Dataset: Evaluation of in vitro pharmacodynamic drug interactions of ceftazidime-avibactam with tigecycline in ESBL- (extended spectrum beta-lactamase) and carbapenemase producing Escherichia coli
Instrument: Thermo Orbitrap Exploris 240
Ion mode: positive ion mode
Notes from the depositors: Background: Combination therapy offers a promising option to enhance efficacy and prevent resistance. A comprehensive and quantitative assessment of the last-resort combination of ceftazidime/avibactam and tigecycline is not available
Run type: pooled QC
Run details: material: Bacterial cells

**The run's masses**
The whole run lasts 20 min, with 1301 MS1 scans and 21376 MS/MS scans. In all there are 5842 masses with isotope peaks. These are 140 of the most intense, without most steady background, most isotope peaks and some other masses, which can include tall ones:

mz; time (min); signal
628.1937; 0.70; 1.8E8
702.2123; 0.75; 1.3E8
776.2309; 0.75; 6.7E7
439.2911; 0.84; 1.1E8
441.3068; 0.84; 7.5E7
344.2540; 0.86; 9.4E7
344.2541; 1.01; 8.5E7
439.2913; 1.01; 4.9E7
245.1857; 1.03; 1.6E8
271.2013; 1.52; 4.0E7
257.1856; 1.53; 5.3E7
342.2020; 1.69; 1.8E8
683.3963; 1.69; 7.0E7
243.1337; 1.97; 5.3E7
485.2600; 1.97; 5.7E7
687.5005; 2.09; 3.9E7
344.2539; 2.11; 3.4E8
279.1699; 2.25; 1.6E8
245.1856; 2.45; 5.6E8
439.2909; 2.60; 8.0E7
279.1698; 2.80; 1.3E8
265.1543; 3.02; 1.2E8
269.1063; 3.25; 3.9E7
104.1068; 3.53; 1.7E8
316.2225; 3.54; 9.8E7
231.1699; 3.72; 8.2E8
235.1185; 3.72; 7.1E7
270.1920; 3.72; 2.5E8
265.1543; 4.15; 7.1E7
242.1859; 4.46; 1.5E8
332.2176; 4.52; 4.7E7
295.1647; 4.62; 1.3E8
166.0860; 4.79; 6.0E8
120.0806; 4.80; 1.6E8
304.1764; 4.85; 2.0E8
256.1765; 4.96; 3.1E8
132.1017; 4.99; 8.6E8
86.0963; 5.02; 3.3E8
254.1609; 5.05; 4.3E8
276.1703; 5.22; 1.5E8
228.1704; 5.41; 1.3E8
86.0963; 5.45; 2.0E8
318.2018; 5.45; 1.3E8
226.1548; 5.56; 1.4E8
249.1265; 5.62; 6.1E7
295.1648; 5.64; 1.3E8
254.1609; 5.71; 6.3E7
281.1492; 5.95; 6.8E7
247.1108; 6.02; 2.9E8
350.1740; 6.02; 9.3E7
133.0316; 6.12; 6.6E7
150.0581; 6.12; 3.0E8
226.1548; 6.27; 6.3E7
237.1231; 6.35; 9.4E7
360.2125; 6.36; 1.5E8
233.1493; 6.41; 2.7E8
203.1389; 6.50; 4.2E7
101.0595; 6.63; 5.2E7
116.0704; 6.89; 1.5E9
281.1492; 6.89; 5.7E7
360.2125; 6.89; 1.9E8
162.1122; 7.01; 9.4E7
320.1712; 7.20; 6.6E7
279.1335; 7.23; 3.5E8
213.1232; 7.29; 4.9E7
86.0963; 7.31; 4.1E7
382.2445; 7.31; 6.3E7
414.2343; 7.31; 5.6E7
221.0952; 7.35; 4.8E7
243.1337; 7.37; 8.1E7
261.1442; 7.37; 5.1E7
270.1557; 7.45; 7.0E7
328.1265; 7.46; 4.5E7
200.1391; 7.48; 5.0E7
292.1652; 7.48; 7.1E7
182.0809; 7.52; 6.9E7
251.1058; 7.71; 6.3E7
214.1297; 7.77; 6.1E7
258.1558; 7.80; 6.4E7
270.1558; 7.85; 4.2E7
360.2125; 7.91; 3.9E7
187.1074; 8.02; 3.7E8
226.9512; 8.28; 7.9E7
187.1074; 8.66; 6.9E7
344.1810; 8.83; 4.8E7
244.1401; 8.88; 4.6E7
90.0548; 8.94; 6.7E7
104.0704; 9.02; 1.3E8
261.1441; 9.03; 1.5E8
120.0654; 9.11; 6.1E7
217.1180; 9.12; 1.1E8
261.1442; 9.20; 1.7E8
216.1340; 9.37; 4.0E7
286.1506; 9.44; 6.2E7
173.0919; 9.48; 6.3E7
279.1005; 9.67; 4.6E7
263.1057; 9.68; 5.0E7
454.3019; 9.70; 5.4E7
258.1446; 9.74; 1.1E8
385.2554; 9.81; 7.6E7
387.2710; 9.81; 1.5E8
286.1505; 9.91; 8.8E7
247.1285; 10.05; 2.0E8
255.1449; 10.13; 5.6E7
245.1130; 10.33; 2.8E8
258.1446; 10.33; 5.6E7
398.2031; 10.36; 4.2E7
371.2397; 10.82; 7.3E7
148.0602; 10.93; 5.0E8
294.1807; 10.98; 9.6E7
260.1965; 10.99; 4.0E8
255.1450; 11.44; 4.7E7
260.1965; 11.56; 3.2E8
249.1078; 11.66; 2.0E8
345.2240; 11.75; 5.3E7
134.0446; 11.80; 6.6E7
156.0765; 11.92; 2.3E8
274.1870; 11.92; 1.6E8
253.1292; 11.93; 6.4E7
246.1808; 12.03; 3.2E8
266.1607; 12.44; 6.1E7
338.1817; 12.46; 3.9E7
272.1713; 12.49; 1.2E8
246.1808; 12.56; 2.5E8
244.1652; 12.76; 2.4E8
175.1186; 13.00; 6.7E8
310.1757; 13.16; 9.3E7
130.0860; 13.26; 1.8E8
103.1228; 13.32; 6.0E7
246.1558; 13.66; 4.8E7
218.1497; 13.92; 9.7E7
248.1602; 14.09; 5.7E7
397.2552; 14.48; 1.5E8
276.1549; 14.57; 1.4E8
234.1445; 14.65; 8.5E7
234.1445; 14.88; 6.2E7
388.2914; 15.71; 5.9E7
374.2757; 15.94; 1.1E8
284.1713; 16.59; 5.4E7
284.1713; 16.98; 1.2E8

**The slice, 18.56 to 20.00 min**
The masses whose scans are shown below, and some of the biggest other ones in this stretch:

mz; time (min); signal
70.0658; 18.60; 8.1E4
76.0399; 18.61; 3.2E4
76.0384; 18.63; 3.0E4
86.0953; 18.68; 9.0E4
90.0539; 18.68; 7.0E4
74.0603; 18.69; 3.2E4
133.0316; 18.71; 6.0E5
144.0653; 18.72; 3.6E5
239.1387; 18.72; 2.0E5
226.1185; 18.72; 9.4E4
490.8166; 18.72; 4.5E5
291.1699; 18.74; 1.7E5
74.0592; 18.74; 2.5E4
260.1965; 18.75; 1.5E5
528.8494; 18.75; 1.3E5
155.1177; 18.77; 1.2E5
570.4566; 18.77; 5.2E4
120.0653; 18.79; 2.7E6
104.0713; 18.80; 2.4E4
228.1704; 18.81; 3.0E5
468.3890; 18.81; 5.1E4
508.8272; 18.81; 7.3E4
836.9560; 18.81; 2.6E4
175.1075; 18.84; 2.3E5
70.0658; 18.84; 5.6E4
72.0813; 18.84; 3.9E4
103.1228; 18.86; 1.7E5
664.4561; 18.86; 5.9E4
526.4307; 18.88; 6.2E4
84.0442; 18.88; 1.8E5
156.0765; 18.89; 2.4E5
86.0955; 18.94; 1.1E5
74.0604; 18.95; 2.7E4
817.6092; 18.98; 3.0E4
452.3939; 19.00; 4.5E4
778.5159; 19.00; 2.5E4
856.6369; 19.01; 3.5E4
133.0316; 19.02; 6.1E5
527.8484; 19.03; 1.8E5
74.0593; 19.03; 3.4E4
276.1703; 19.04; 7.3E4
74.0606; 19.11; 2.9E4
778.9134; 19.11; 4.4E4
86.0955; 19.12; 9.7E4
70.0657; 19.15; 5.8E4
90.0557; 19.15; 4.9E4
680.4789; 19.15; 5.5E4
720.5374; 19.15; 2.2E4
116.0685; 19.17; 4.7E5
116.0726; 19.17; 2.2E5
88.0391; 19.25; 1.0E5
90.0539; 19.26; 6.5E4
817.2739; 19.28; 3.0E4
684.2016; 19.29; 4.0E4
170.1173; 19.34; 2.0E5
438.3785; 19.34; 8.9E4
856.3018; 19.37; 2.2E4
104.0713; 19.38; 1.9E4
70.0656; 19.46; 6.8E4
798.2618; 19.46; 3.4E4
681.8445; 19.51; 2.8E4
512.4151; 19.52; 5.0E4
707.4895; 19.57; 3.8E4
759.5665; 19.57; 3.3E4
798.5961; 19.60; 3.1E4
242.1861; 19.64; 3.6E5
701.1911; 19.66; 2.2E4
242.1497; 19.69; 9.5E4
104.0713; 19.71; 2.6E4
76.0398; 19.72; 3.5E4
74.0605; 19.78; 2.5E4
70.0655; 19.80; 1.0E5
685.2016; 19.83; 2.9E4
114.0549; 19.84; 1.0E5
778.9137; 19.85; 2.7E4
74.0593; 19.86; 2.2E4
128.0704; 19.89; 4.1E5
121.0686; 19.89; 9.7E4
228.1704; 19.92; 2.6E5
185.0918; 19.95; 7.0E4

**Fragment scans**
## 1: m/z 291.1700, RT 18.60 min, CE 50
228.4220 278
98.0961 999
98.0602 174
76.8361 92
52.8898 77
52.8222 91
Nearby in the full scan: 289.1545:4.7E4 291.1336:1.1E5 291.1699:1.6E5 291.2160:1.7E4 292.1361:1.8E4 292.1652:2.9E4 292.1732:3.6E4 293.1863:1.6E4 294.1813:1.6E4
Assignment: Ion C16H23N2O3+, likely [M+H]+ of C16H22N2O3; structure open. (p = 0.95).
Peaks: 98.0602 = C5H8NO+; 98.0961 = C6H12N+
Structure candidates for C16H22N2O3 [M+H]+, most likely first: ethyl piperidinoacetylaminobenzoate, CCOC(=O)c1ccc(NC(=O)CN2CCCCC2)cc1 0.42; not listed 0.58

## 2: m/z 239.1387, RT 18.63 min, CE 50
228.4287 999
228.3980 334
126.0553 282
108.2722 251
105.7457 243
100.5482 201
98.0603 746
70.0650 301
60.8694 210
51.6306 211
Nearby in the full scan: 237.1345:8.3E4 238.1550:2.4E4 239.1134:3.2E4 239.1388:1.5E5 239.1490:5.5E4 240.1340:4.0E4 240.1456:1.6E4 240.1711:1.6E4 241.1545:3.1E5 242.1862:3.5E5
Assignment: Composition C12H19N2O3+; not identified further. Much of the strong signal is not assigned to this ion.

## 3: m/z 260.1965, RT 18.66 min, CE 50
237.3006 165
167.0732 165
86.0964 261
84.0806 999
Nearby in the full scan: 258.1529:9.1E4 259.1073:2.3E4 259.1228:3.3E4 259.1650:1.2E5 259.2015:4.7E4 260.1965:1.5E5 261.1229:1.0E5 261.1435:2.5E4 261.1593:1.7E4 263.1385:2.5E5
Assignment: [M+H]+ of C12H25N3O3; probably H-Lys-Leu-OH, CC(C)CC(NC(=O)C(N)CCCCN)C(=O)O or a near isomer. (p = 0.74). Class: Carboxylic acids and derivatives.
Peaks: 84.0806 = C5H10N+; 86.0964 = C5H12N+
Structure candidates for C12H25N3O3 [M+H]+, most likely first: H-Lys-Leu-OH, CC(C)CC(NC(=O)C(N)CCCCN)C(=O)O 0.26; not listed 0.74

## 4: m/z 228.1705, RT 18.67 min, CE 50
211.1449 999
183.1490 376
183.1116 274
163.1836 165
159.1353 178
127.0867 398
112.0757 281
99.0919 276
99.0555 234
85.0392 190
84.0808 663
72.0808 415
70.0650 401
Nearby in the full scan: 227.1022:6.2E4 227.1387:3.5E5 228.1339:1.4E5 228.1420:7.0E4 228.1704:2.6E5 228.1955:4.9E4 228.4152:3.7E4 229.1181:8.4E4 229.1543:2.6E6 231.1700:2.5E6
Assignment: Composition C11H22N3O2+; not identified further. (p = 0.97) The spectrum may be mixed.
Peaks: 70.0650 = C4H8N+; 72.0808 = C4H10N+; 84.0808 = C5H10N+; 85.0392 = C3H5N2O+; 99.0555 = C4H7N2O+; 99.0919 = C5H11N2+; 112.0757 = C6H10NO+; 127.0867 = C6H11N2O+; 183.1116 = C9H15N2O2+; 183.1490 = C10H19N2O+

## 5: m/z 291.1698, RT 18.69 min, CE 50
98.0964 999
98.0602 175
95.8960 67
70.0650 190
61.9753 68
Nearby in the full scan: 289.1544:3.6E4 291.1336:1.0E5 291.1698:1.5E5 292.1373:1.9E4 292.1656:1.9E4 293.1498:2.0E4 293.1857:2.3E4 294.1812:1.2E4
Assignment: [M+H]+ of C16H22N2O3; a weak lead is ethyl piperidinoacetylaminobenzoate, CCOC(=O)c1ccc(NC(=O)CN2CCCCC2)cc1 or something close to it. (p = 0.52). Class: Benzene and substituted derivatives.
Peaks: 70.0650 = C4H8N+; 98.0602 = C5H8NO+; 98.0964 = C6H12N+
Structure candidates for C16H22N2O3 [M+H]+, most likely first: ethyl piperidinoacetylaminobenzoate, CCOC(=O)c1ccc(NC(=O)CN2CCCCC2)cc1 0.42; CN1CCCCC1C(=O)NC(Cc1ccccc1)C(=O)O 0.05; not listed 0.53

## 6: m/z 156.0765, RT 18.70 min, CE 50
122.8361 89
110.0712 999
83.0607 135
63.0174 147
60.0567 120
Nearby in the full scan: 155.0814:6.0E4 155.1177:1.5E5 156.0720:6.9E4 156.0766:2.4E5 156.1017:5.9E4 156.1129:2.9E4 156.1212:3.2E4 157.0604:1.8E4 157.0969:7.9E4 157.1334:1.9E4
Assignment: [M+H]+ of C6H9N3O2; best candidate, uncertain: histidine, NC(Cc1c[nH]cn1)C(=O)O. (p = 0.61). Class: Carboxylic acids and derivatives.
Peaks: 83.0607 = C4H7N2+; 110.0712 = C5H8N3+
Structure candidates for C6H9N3O2 [M+H]+, most likely first: histidine, NC(Cc1c[nH]cn1)C(=O)O 0.61; not listed 0.39

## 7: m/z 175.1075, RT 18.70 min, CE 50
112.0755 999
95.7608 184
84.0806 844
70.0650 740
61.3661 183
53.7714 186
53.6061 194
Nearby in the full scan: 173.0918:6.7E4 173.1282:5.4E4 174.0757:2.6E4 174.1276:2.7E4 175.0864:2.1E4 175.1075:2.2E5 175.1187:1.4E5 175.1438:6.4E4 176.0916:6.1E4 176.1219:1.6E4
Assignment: Composition C7H15N2O3+; not identified further. (p = 0.99) Class: Carboxylic acids and derivatives. The spectrum may be mixed.
Peaks: 70.0650 = C4H8N+; 84.0806 = C5H10N+; 112.0755 = C6H10NO+
Structure candidates for C7H14N2O3 [M+H]+, most likely first: N-epsilon-Formyl-L-lysine, NC(CCCCNC=O)C(=O)O 0.20; not listed 0.80

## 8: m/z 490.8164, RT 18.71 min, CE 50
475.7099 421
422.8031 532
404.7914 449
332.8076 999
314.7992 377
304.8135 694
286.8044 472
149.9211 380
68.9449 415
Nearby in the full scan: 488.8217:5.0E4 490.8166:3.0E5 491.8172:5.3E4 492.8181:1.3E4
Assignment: Likely inorganic or metal-containing ion. (p = 0.80)

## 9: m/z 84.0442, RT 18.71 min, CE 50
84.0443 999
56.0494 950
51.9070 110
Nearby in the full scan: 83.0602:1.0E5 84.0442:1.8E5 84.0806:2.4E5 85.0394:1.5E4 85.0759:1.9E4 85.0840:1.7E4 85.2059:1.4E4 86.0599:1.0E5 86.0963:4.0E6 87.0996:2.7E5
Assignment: Ion C4H6NO+, likely [M+H]+ of C4H5NO; structure open. This scan alone may not settle the call. (p = 0.80) The spectrum may be mixed.
Peaks: 56.0494 = C3H6N+; 84.0443 = C4H6NO+ precursor

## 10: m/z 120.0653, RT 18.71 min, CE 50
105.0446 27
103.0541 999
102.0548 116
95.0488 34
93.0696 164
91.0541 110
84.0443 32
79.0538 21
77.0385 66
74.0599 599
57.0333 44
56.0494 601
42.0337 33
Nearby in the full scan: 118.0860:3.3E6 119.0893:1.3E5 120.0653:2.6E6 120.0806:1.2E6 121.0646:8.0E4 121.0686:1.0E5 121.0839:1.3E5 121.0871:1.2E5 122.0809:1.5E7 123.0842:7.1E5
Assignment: Composition C4H10NO3+; not identified further. (p = 1.00). Class: Carboxylic acids and derivatives.
Peaks: 56.0494 = C3H6N+; 57.0333 = C3H5O+; 74.0599 = C3H8NO+; 102.0548 = C4H8NO2+

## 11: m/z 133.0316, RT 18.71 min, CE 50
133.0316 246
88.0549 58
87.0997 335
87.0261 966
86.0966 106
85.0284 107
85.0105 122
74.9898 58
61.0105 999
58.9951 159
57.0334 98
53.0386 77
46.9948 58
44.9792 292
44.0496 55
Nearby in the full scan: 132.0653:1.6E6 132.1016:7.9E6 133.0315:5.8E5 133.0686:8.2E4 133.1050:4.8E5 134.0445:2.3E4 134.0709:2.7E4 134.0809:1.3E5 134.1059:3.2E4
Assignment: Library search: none. Formula: undetermined. Losses from the precursor: CH2O2 to 87.0261. Small ions: 85.0284 C4H5O2+, 57.0334 C3H5O+, 53.0386 C4H5+. The spectrum may be mixed.

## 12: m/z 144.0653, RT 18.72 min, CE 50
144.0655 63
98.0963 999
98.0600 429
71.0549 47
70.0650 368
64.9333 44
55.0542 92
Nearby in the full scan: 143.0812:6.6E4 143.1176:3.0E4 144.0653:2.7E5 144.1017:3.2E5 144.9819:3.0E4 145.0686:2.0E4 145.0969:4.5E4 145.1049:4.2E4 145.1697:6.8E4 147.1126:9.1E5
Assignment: Ion C6H10NO3+, likely [M+H]+ of C6H9NO3; structure open. The spectrum may be mixed.

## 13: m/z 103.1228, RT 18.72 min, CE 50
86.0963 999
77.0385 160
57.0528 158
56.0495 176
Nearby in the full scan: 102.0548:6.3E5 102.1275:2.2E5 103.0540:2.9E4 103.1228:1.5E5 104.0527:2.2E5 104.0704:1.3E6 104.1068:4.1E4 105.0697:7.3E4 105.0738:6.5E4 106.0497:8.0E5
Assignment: [M+H]+ of C5H14N2, probably Cadaverine, NCCCCCN. (p = 0.84). Class: Organonitrogen compounds.
Peaks: 56.0495 = C3H6N+; 86.0963 = C5H12N+
Structure candidates for C5H14N2 [M+H]+, most likely first: Cadaverine, NCCCCCN 0.84; not listed 0.16

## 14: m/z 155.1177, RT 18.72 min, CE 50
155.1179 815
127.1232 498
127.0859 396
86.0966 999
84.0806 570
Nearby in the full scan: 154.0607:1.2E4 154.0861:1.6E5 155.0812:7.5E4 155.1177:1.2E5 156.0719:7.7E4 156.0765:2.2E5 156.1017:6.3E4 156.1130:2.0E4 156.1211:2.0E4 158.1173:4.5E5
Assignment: Ion C8H15N2O+, likely [M+H]+ of C8H14N2O; structure open. (p = 0.72). Class: Carboxylic acids and derivatives.
Peaks: 84.0806 = C5H10N+; 86.0966 = C5H12N+; 127.0859 = C6H11N2O+; 127.1232 = C7H15N2+; 155.1179 = C8H15N2O+ precursor

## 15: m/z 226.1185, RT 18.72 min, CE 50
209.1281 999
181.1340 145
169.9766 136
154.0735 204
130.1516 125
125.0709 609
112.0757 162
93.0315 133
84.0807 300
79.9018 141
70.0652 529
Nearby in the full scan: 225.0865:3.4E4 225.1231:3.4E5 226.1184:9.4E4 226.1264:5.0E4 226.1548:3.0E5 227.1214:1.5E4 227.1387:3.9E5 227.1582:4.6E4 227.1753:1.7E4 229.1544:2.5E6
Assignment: Composition C10H16N3O3+; not identified further. Another ion of the same compound would help confirm this. (p = 0.98) The spectrum may be mixed.
Peaks: 70.0652 = C4H8N+; 84.0807 = C5H10N+; 93.0315 = C4H3N3+•; 112.0757 = C6H10NO+; 125.0709 = C6H9N2O+; 154.0735 = C7H10N2O2+•

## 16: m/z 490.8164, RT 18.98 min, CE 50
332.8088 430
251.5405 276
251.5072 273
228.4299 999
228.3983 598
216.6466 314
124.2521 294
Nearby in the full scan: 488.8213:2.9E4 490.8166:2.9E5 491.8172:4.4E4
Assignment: Likely inorganic or metal-containing ion. This scan alone may not settle the call. (p = 0.78)

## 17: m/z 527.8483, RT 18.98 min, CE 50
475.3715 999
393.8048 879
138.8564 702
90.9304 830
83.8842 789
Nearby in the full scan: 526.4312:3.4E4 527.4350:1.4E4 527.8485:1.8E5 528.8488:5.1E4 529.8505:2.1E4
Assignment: Likely inorganic or metal-containing ion. (p = 0.65)

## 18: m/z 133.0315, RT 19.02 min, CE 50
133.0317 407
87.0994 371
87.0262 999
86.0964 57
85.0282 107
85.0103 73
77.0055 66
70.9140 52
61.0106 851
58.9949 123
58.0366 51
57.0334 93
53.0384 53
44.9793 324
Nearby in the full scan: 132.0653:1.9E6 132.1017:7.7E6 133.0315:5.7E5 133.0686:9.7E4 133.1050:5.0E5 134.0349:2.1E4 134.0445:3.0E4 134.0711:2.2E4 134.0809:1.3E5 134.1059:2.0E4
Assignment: Ion C5H9O2S+, likely [M+H]+ of C5H8O2S; structure open. (p = 0.73) The spectrum may be mixed.
Peaks: 44.9793 = CHS+; 53.0384 = C4H5+; 57.0334 = C3H5O+; 58.9949 = C2H3S+; 61.0106 = C2H5S+; 77.0055 = C2H5OS+; 85.0103 = C4H5S+; 85.0282 = C4H5O2+; 87.0262 = C4H7S+; 133.0317 = C5H9O2S+ precursor
Structure candidates for C5H8O2S [M+H]+, most likely first: 3-methylsulfanyloxolan-2-one, CSC1CCOC1=O 0.19; not listed 0.81

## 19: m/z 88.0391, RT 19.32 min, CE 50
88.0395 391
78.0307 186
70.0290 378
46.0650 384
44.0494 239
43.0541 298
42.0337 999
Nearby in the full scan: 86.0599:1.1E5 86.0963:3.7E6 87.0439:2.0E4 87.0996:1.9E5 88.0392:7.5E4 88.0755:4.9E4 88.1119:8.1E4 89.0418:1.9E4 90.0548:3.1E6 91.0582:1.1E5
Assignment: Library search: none. Formula: undetermined. Losses from the precursor: H2O to 70.0290, CH2O2 to 42.0337. Small ions: 70.0290 C3H4NO+, 44.0494 C2H6N+, 42.0337 C2H4N+. The spectrum may be mixed.

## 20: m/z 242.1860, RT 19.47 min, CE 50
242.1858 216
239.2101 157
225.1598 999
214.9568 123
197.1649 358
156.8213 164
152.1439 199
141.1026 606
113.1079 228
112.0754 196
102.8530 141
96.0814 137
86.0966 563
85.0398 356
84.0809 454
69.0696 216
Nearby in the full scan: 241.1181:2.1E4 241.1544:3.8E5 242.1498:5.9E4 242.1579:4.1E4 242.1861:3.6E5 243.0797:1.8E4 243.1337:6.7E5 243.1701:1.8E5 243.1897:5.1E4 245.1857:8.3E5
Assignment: Ion C12H24N3O2+, likely [M+H]+ of C12H23N3O2; structure open. (p = 0.74).
Peaks: 69.0696 = C5H9+; 84.0809 = C5H10N+; 85.0398 = C3H5N2O+; 86.0966 = C5H12N+; 96.0814 = C6H10N+; 112.0754 = C6H10NO+; 113.1079 = C6H13N2+; 141.1026 = C7H13N2O+; 152.1439 = C10H18N+; 197.1649 = C11H21N2O+; 225.1598 = C12H21N2O2+; 242.1858 = C12H24N3O2+ precursor
Structure candidates for C12H23N3O2 [M+H]+, most likely first: 3-(4-aminobutyl)-6-(2-methylpropyl)piperazine-2,5-dione, CC(C)CC1NC(=O)C(CCCCN)NC1=O 0.34; 3-(4-aminobutyl)-6-[(2S)-butan-2-yl]piperazine-2,5-dione, CCC(C)C1NC(=O)C(CCCCN)NC1=O (in silico) 0.12; not listed 0.54

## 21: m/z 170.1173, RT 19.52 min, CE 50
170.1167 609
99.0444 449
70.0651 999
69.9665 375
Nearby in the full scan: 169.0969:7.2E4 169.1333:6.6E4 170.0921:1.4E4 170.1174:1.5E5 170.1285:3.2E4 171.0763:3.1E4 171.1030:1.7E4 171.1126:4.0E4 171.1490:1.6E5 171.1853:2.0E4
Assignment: Ion C9H16NO2+, likely [M+H]+ of C9H15NO2; structure open. (p = 0.85).
Peaks: 70.0651 = C4H8N+; 99.0444 = C5H7O2+; 170.1167 = C9H16NO2+ precursor

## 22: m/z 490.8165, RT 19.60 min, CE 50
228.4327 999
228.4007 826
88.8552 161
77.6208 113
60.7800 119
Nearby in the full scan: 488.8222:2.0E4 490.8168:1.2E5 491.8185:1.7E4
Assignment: Likely inorganic or metal-containing ion. This scan alone may not settle the call. (p = 0.78)

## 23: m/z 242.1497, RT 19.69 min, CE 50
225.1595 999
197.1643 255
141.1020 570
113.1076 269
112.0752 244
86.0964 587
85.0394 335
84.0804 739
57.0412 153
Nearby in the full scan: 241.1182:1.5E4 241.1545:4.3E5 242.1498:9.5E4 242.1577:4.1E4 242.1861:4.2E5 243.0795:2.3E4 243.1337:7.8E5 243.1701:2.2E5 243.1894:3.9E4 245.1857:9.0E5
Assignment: Composition C11H20N3O3+; not identified further. Another ion of the same compound would help confirm this. (p = 0.98) The spectrum may be mixed.
Peaks: 84.0804 = C5H10N+; 85.0394 = C3H5N2O+; 86.0964 = C5H12N+; 112.0752 = C6H10NO+; 113.1076 = C6H13N2+; 141.1020 = C7H13N2O+

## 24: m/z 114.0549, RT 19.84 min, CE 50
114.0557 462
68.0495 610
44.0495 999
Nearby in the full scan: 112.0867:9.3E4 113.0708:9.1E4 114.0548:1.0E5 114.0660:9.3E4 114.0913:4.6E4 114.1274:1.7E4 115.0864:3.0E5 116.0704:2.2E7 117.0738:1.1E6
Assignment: Ion C5H8NO2+, likely [M+H]+ of C5H7NO2; structure open. (p = 0.85) Class: Carboxylic acids and derivatives. The spectrum may be mixed.
Peaks: 44.0495 = C2H6N+; 68.0495 = C4H6N+; 114.0557 = C5H8NO2+ precursor
Structure candidates for C5H7NO2 [M+H]+, most likely first: 1-Pyrroline-5-carboxylic acid, O=C(O)C1CCC=N1 0.11; Propargylglycine, C#CCC(N)C(=O)O 0.05; Acetic acid, 2-(prop-2-ynylamino)-, C#CCNCC(=O)O 0.05; not listed 0.79

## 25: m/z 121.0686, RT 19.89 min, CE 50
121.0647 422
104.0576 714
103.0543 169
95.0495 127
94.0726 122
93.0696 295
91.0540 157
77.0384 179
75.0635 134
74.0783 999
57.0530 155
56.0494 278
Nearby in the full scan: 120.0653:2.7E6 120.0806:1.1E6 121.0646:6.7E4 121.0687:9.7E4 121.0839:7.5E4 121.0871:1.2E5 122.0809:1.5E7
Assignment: Composition C4H10NO3+; not identified further. What was isolated is the M+1 isotope of that ion. The spectrum may be mixed.

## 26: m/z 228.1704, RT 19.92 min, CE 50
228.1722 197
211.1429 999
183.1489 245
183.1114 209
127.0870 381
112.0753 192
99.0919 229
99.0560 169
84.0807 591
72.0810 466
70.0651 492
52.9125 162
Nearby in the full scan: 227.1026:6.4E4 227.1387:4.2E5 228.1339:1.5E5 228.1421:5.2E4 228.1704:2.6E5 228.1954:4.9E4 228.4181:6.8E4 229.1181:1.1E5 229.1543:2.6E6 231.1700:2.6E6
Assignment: Composition C11H22N3O2+; not identified further. (p = 0.97) The spectrum may be mixed.
Peaks: 70.0651 = C4H8N+; 72.0810 = C4H10N+; 84.0807 = C5H10N+; 99.0560 = C4H7N2O+; 99.0919 = C5H11N2+; 112.0753 = C6H10NO+; 127.0870 = C6H11N2O+; 183.1489 = C10H19N2O+; 228.1722 = C11H22N3O2+ precursor

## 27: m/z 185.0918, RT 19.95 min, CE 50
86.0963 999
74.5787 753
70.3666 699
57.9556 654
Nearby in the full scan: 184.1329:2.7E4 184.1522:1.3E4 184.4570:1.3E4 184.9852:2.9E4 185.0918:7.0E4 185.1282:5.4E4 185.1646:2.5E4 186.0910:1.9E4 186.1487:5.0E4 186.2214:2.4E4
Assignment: Composition C8H13N2O3+; not identified further. This scan alone may not settle the call. Much of the strong signal is not assigned to this ion. The spectrum may be mixed.

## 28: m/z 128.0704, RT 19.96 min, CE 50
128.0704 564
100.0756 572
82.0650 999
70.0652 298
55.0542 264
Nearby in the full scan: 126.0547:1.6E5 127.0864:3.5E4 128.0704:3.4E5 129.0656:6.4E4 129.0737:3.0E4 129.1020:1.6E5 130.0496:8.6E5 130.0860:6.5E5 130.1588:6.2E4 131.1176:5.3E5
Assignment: Ion C6H10NO2+, likely [M+H]+ of C6H9NO2; structure open. (p = 0.84).
Peaks: 55.0542 = C4H7+; 70.0652 = C4H8N+; 82.0650 = C5H8N+; 100.0756 = C5H10NO+; 128.0704 = C6H10NO2+ precursor

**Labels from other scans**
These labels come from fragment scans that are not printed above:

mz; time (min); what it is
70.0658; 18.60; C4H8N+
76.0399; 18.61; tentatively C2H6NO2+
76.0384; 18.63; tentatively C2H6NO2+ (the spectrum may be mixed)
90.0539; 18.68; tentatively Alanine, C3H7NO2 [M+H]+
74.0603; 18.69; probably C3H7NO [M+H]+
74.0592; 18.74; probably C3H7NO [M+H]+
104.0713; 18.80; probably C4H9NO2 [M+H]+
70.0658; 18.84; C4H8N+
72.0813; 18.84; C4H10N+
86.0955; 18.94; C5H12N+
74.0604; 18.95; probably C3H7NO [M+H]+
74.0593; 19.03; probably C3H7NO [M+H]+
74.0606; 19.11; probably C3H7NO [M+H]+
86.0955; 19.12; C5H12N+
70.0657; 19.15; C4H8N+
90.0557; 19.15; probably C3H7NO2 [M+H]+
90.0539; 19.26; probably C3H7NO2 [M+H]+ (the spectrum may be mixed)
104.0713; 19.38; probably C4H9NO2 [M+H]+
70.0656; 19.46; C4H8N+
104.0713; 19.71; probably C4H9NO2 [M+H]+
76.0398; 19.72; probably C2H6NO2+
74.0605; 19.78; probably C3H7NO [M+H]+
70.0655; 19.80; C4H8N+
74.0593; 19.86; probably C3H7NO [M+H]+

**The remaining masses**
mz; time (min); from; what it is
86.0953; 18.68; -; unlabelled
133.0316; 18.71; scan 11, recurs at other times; unlabelled (perhaps background, or a peak's tail)
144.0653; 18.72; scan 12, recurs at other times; probably C6H9NO3 [M+H]+ (the spectrum may be mixed) (perhaps background, or a peak's tail)
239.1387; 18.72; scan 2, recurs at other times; probably C12H19N2O3+ (the spectrum may be mixed) (perhaps background, or a peak's tail)
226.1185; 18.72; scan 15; probably C10H16N3O3+ (the spectrum may be mixed)
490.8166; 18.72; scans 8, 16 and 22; probably an inorganic or metal-containing ion
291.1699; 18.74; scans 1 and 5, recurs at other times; tentatively ethyl piperidinoacetylaminobenzoate or an isomer, C16H22N2O3 [M+H]+ (perhaps background, or a peak's tail)
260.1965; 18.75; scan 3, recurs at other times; likely H-Lys-Leu-OH or an isomer, C12H25N3O3 [M+H]+ (perhaps background, or a peak's tail)
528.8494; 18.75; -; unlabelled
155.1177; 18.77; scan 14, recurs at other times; probably C8H14N2O [M+H]+ (perhaps background, or a peak's tail)
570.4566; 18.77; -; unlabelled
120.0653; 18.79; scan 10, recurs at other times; C4H10NO3+ (perhaps background, or a peak's tail)
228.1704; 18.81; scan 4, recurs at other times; C11H22N3O2+ (the spectrum may be mixed) (perhaps background, or a peak's tail)
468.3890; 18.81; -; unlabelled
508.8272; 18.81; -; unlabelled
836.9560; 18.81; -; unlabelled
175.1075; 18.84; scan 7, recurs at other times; C7H15N2O3+ (the spectrum may be mixed) (perhaps background, or a peak's tail)
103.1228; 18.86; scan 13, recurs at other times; likely Cadaverine, C5H14N2 [M+H]+ (perhaps background, or a peak's tail)
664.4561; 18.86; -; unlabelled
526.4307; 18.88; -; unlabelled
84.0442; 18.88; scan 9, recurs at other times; probably C4H5NO [M+H]+ (the spectrum may be mixed) (perhaps background, or a peak's tail)
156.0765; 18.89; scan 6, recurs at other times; tentatively histidine, C6H9N3O2 [M+H]+ (perhaps background, or a peak's tail)
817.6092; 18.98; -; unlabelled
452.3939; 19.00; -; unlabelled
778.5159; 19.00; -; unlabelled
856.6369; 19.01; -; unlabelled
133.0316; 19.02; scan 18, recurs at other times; probably C5H8O2S [M+H]+ (the spectrum may be mixed) (perhaps background, or a peak's tail)
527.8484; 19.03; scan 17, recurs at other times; probably an inorganic or metal-containing ion (perhaps background, or a peak's tail)
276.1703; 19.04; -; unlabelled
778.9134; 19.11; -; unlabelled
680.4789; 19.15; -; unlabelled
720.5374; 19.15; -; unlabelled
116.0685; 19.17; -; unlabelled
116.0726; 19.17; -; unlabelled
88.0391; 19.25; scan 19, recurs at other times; unlabelled (perhaps background, or a peak's tail)
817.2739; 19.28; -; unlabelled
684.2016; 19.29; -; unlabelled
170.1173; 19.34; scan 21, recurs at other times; probably C9H15NO2 [M+H]+ (perhaps background, or a peak's tail)
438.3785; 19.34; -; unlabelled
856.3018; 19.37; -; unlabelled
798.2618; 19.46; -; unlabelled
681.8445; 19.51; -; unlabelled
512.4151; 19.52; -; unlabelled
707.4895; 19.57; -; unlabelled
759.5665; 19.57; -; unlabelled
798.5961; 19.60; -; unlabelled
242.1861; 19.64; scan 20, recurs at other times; probably C12H23N3O2 [M+H]+ (perhaps background, or a peak's tail)
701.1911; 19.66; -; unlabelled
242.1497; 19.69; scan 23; probably C11H20N3O3+ (the spectrum may be mixed)
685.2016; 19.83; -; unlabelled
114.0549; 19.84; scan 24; probably C5H7NO2 [M+H]+ (the spectrum may be mixed)
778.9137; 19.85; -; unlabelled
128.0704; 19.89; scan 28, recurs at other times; probably C6H9NO2 [M+H]+ (perhaps background, or a peak's tail)
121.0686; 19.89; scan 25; perhaps an isotope peak of C4H10NO3+
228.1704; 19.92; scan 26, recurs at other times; C11H22N3O2+ (the spectrum may be mixed) (perhaps background, or a peak's tail)
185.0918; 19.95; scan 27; probably C8H13N2O3+ (the spectrum may be mixed)